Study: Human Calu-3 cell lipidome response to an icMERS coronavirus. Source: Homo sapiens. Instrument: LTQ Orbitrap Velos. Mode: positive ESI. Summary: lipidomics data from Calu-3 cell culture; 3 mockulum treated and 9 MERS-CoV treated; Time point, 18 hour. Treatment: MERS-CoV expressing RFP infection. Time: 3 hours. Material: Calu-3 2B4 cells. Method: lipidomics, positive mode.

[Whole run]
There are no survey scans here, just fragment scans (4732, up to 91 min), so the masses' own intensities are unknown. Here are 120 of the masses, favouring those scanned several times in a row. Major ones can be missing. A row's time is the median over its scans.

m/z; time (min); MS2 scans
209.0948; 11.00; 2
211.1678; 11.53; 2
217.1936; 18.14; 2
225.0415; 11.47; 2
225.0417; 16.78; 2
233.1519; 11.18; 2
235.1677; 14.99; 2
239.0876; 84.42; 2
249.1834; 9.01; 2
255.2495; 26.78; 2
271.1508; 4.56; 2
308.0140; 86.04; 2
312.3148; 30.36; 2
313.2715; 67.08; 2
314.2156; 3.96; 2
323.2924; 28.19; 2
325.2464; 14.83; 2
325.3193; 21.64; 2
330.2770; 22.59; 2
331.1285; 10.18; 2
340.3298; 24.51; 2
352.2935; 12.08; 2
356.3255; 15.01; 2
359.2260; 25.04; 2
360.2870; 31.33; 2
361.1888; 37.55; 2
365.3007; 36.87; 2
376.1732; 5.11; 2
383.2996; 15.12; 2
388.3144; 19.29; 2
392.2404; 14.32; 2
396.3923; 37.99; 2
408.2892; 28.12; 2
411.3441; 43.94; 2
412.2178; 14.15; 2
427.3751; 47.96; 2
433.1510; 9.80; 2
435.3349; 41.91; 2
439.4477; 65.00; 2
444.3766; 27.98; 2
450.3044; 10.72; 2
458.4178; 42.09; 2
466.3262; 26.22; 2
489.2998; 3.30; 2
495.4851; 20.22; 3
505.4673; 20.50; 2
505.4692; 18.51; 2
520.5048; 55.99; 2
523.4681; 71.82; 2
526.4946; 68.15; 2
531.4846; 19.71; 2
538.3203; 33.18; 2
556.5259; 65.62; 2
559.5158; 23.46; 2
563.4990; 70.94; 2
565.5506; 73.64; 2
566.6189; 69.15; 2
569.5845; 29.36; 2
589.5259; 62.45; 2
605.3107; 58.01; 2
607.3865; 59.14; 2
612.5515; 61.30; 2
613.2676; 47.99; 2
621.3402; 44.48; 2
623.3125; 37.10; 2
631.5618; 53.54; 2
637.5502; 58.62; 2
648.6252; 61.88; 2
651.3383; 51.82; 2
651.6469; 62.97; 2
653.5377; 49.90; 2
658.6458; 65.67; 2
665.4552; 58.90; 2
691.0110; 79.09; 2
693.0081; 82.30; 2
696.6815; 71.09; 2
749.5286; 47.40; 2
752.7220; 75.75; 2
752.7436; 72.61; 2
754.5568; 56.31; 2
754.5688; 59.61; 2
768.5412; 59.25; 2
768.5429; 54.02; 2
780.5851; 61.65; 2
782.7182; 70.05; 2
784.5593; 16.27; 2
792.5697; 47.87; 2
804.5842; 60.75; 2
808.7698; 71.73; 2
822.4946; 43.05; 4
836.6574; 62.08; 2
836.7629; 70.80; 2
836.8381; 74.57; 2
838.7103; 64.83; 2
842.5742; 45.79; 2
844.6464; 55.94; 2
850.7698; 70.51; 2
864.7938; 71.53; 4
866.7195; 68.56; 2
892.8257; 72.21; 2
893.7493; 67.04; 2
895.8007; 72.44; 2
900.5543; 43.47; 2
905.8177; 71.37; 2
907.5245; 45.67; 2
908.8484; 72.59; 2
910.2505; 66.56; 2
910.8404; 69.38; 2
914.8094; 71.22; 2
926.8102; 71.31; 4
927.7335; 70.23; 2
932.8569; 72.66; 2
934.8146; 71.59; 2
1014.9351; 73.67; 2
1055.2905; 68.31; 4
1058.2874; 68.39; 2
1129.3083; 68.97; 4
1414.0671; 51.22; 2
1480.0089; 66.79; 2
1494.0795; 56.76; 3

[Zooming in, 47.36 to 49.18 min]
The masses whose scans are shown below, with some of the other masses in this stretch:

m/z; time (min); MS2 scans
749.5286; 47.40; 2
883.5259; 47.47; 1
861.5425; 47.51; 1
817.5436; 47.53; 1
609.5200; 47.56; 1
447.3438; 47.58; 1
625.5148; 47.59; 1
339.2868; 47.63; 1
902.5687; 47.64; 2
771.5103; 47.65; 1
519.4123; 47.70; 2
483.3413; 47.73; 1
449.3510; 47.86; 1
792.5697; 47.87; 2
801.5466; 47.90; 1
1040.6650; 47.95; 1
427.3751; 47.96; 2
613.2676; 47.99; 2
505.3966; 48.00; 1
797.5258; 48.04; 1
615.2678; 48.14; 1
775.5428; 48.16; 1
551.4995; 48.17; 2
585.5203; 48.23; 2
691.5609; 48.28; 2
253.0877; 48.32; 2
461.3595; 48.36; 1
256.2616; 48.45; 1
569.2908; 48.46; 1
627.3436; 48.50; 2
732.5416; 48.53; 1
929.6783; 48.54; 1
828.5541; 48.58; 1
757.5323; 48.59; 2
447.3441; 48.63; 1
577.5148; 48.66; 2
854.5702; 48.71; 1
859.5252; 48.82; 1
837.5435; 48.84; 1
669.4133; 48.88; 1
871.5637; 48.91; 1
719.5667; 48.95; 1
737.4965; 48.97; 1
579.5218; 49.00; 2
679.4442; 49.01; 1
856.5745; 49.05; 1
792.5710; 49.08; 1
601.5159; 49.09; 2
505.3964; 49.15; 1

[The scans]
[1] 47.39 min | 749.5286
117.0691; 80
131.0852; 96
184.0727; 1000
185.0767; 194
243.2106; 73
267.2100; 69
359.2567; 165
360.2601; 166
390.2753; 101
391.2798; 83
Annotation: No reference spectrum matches. No confident formula. Fragments with one fitting formula: 131.0852 C10H11+, 117.0691 C9H9+.

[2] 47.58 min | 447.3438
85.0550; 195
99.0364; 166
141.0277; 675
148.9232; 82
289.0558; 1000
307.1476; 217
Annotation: Best ion formula, uncertain: C28H47O4+. This scan alone may not settle the call. Much of the strong signal is not assigned to this ion.

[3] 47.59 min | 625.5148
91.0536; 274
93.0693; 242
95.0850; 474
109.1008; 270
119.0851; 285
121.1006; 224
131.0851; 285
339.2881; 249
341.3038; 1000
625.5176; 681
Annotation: Best ion formula, uncertain: C41H69O4+.
Peak formulas, by exact mass:
91.0536: C7H7+
93.0693: C7H9+
95.0850: C7H11+
109.1008: C8H13+
119.0851: C9H11+
121.1006: C9H13+
131.0851: C10H11+
339.2881: C21H39O3+
341.3038: C21H41O3+
625.5176: precursor

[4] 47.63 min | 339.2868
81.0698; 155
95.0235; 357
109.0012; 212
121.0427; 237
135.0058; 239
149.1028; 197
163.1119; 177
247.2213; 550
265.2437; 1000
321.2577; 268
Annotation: Best ion formula, uncertain: C21H39O3+. This scan alone may not settle the call. Much of the strong signal is not assigned to this ion.

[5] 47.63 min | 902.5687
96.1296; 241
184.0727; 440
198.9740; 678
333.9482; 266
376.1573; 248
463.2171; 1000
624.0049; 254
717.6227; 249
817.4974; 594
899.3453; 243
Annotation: Best ion formula, uncertain: C47H85NO13P+. This scan alone may not settle the call.
Peak formulas, by exact mass:
184.0727: C5H15NO4P+
817.4974: C46H74O10P+

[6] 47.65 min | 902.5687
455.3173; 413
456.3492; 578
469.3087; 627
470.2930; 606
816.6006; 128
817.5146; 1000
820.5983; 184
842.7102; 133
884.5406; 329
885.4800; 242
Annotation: Best ion formula, uncertain: C47H85NO13P+. This scan alone may not settle the call.
Peak formulas, by exact mass:
455.3173: C32H41NO+•
469.3087: C33H41O2+
884.5406: C47H81O13P+•

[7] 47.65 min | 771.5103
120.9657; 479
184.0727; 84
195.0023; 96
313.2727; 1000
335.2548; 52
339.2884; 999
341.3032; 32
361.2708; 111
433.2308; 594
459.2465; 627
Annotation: Best ion formula, uncertain: C40H77NaO10P+.
Peak formulas, by exact mass:
195.0023: C3H9NaO6P+
313.2727: C19H37O3+
335.2548: C19H36NaO3+
339.2884: C21H39O3+
361.2708: C21H38NaO3+
433.2308: C19H39NaO7P+
459.2465: C21H41NaO7P+

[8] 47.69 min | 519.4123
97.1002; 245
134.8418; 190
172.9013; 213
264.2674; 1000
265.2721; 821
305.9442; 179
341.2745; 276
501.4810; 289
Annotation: Best ion formula, uncertain: C31H55N2O4+.

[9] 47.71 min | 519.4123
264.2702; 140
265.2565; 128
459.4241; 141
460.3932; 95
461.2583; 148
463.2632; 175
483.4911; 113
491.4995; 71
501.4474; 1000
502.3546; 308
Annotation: Best ion formula, uncertain: C31H55N2O4+. This scan alone may not settle the call.

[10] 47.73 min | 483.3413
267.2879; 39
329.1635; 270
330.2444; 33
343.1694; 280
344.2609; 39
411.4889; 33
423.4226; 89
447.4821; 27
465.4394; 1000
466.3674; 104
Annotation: Composition C29H48NaO4+; not identified further. This scan alone may not settle the call.

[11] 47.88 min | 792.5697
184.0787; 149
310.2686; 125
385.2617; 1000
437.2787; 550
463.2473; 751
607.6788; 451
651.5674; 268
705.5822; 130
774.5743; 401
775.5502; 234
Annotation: Best ion formula, uncertain: C42H83NO10P+. This scan alone may not settle the call.

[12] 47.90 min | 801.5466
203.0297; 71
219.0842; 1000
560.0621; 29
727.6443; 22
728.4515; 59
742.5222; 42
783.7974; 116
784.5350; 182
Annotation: Best ion formula, uncertain: C48H73N4O6+. Another ion of the same compound would help confirm this.
Peak formulas, by exact mass:
203.0297: C6H7N2O6+

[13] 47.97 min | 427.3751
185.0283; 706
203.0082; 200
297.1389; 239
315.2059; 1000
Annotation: Composition C26H51O4+; not identified further. This scan alone may not settle the call. Much of the strong signal is not assigned to this ion.

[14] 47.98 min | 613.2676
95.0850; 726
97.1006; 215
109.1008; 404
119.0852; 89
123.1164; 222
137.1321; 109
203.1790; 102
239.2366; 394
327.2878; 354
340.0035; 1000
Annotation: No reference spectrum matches. No confident formula. Fragments with one fitting formula: 137.1321 C10H17+, 123.1164 C9H15+, 119.0852 C9H11+, 109.1008 C8H13+, 97.1006 C7H13+, 95.0850 C7H11+.

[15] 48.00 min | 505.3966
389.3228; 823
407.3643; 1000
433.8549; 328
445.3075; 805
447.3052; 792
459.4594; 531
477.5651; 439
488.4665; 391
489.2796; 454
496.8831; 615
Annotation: Best ion formula, uncertain: C30H53N2O4+. This scan alone may not settle the call.

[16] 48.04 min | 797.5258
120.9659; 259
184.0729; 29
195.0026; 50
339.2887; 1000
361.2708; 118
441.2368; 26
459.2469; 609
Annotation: Best ion formula, uncertain: C42H79NaO10P+.
Peak formulas, by exact mass:
195.0026: C3H9NaO6P+
339.2887: C21H39O3+
361.2708: C21H38NaO3+
459.2469: C21H41NaO7P+

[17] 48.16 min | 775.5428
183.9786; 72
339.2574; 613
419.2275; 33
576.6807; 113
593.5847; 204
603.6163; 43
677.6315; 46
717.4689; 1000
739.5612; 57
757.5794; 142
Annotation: Likely formula C42H79O10P ([M+H]+, ion C42H80O10P+). This scan alone may not settle the call.
Peak formulas, by exact mass:
593.5847: C39H77O3+
717.4689: C38H70O10P+ (loss of C4H10)

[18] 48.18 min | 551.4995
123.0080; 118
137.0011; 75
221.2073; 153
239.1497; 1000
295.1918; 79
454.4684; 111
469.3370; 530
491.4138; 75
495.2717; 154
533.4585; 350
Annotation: Composition C35H67O4+; not identified further. This scan alone may not settle the call.

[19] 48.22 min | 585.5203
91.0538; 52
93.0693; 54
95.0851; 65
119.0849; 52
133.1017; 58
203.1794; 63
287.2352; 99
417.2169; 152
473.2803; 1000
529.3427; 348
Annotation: Best ion formula, uncertain: C39H69O3+. Another ion of the same compound would help confirm this. Much of the strong signal is not assigned to this ion.

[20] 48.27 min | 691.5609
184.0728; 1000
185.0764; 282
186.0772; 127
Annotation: Reads as inorganic or metal-containing ion. This scan alone may not settle the call.

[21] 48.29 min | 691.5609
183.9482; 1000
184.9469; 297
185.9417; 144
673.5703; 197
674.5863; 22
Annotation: Reads as inorganic or metal-containing ion.

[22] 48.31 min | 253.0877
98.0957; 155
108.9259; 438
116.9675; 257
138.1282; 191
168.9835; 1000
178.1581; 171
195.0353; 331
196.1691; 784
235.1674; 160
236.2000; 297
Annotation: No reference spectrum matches. No confident formula.

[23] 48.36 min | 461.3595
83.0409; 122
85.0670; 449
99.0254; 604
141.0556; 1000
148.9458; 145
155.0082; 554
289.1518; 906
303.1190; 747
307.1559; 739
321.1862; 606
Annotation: Composition C29H49O4+; not identified further. This scan alone may not settle the call. Much of the strong signal is not assigned to this ion.

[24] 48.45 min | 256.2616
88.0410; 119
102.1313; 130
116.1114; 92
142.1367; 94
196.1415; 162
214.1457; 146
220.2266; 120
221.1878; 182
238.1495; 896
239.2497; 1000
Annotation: Best ion formula, uncertain: C16H34NO+. Much of the strong signal is not assigned to this ion.

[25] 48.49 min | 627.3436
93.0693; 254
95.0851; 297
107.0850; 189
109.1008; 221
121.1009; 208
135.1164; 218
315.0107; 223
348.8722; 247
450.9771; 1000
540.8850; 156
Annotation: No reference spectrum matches. No confident formula. Fragments with one fitting formula: 135.1164 C10H15+, 121.1009 C9H13+, 109.1008 C8H13+, 107.0850 C8H11+, 95.0851 C7H11+, 93.0693 C7H9+.

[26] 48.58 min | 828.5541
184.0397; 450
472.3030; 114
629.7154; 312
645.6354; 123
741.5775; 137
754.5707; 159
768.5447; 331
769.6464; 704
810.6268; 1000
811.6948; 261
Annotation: Best ion formula, uncertain: C41H83NO13P+. Another ion of the same compound would help confirm this. Much of the strong signal is not assigned to this ion.

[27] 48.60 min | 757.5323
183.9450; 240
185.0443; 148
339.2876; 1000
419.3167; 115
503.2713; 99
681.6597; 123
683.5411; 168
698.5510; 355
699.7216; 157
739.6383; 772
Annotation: Best ion formula, uncertain: C42H78O9P+.

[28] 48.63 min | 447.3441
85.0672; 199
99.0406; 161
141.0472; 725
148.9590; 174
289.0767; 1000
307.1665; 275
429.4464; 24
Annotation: Best ion formula, uncertain: C28H47O4+. This scan alone may not settle the call. Much of the strong signal is not assigned to this ion.

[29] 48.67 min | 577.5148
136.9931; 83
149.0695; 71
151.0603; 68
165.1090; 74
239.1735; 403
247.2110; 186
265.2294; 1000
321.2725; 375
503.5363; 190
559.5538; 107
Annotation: Composition C37H69O4+; not identified further. This scan alone may not settle the call.

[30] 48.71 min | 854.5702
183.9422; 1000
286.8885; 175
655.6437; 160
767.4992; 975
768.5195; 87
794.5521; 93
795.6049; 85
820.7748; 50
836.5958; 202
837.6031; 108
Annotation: Best ion formula, uncertain: C43H85NO13P+. This scan alone may not settle the call.

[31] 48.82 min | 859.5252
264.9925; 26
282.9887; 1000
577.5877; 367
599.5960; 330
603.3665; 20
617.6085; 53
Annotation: Best ion formula, uncertain: C43H81NaO13P+. This scan alone may not settle the call.

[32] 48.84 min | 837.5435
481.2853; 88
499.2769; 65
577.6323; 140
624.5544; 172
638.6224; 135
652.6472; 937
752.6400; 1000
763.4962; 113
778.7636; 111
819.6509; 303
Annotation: Best ion formula, uncertain: C43H82O13P+. Another ion of the same compound would help confirm this. Much of the strong signal is not assigned to this ion.

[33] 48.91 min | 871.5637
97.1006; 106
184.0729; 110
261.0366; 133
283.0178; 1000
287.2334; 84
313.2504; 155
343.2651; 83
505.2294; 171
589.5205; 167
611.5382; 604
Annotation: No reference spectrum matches. No confident formula. Fragments with one fitting formula: 97.1006 C7H13+.

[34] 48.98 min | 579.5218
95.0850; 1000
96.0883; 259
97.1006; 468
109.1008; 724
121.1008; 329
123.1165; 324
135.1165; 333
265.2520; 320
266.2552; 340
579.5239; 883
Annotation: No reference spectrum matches. No confident formula. Fragments with one fitting formula: 135.1165 C10H15+, 123.1165 C9H15+, 121.1008 C9H13+, 109.1008 C8H13+, 97.1006 C7H13+, 95.0850 C7H11+.

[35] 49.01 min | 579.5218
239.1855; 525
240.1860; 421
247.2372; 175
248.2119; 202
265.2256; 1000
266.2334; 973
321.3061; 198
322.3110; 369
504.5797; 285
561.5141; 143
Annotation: Best ion formula, uncertain: C37H69O4+. What was isolated is the M+2 isotope of that ion.

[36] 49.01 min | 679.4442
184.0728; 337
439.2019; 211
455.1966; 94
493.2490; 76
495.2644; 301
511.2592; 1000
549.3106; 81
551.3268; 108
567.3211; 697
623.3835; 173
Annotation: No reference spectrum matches. Tentative formulas, best first: C42H64O5P+ 0.53. Top candidate: [M+H]+ of C42H63O5P. If C42H64O5P+: fragments: 623.3835 C38H56O5P+, 567.3211 C34H48O5P+, 551.3268 C34H48O4P+, 549.3106 C34H46O4P+, 511.2592 C30H40O5P+, 495.2644 C30H40O4P+, 493.2490 C30H38O4P+, 455.1966 C26H32O5P+, 439.2019 C26H32O4P+. Losses from the precursor: C4H8 to 623.3835.

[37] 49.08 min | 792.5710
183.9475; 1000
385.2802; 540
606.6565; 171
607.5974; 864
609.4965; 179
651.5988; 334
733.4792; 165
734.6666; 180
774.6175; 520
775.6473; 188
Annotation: Best ion formula, uncertain: C42H83NO10P+.

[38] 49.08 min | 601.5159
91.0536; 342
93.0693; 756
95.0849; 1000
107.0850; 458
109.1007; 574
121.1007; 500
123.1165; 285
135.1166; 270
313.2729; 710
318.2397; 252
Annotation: Best ion formula, uncertain: C39H69O4+.
Peak formulas, by exact mass:
91.0536: C7H7+
93.0693: C7H9+
95.0849: C7H11+
107.0850: C8H11+
109.1007: C8H13+
121.1007: C9H13+
123.1165: C9H15+
135.1166: C10H15+
313.2729: C19H37O3+

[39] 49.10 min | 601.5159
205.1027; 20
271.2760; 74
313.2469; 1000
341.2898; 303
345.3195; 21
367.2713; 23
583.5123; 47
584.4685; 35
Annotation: Composition C39H69O4+; not identified further. This scan alone may not settle the call. Much of the strong signal is not assigned to this ion.

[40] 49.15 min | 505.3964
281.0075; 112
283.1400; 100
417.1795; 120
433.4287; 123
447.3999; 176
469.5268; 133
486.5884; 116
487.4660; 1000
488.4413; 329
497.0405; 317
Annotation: Reads as siloxane background ion. This scan alone may not settle the call.

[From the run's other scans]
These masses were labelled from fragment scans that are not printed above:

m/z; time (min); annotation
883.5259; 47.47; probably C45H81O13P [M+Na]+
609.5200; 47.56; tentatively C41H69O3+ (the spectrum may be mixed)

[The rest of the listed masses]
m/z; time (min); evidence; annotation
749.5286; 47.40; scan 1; unlabelled
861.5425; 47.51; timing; probably [M+H]+ of the molecule that gives 883.5259 (C45H81O13P)
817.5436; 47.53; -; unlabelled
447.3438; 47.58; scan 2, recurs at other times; tentatively C28H47O4+ (the spectrum may be mixed) (perhaps background, or a peak's tail)
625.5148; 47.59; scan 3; tentatively C41H69O4+
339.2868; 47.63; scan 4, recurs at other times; tentatively C21H39O3+ (the spectrum may be mixed) (perhaps background, or a peak's tail)
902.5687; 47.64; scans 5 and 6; tentatively C47H85NO13P+
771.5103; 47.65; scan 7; tentatively C40H77NaO10P+
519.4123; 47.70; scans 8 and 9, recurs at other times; tentatively C31H55N2O4+ (perhaps background, or a peak's tail)
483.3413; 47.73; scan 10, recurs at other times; probably C29H48NaO4+ (perhaps background, or a peak's tail)
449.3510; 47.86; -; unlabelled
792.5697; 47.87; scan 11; tentatively C42H83NO10P+
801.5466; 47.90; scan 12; tentatively C48H73N4O6+
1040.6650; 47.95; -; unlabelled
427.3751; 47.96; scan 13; probably C26H51O4+ (the spectrum may be mixed)
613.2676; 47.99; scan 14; unlabelled
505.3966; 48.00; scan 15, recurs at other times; tentatively C30H53N2O4+ (perhaps background, or a peak's tail)
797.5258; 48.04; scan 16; tentatively C42H79NaO10P+
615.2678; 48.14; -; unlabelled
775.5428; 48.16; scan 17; probably C42H79O10P [M+H]+
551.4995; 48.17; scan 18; probably C35H67O4+
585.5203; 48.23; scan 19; tentatively C39H69O3+ (the spectrum may be mixed)
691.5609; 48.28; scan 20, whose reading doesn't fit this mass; unlabelled
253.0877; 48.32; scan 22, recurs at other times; unlabelled (perhaps background, or a peak's tail)
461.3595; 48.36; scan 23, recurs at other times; probably C29H49O4+ (the spectrum may be mixed) (perhaps background, or a peak's tail)
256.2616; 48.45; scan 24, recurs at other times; tentatively C16H34NO+ (the spectrum may be mixed) (perhaps background, or a peak's tail)
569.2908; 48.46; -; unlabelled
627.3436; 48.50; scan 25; unlabelled
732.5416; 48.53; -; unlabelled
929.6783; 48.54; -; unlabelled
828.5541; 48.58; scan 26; tentatively C41H83NO13P+ (the spectrum may be mixed)
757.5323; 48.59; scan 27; tentatively C42H78O9P+
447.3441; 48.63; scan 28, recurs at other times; tentatively C28H47O4+ (the spectrum may be mixed) (perhaps background, or a peak's tail)
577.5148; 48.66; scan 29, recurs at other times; probably C37H69O4+ (perhaps background, or a peak's tail)
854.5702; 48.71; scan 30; tentatively C43H85NO13P+
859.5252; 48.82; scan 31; tentatively C43H81NaO13P+
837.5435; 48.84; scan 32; tentatively C43H82O13P+ (the spectrum may be mixed)
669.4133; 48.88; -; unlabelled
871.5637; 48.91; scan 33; unlabelled
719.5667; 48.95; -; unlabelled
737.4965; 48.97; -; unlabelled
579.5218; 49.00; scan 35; perhaps an isotope peak of C37H69O4+
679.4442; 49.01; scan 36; unlabelled
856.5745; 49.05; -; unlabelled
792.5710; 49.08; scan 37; tentatively C42H83NO10P+
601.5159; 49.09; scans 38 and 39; tentatively C39H69O4+
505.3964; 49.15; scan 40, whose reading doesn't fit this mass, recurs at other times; unlabelled (perhaps background, or a peak's tail)

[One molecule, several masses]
- At 47.47 min, 2 masses probably come from one molecule, C45H81O13P: 883.5259 [M+Na]+ and 861.5425 [M+H]+.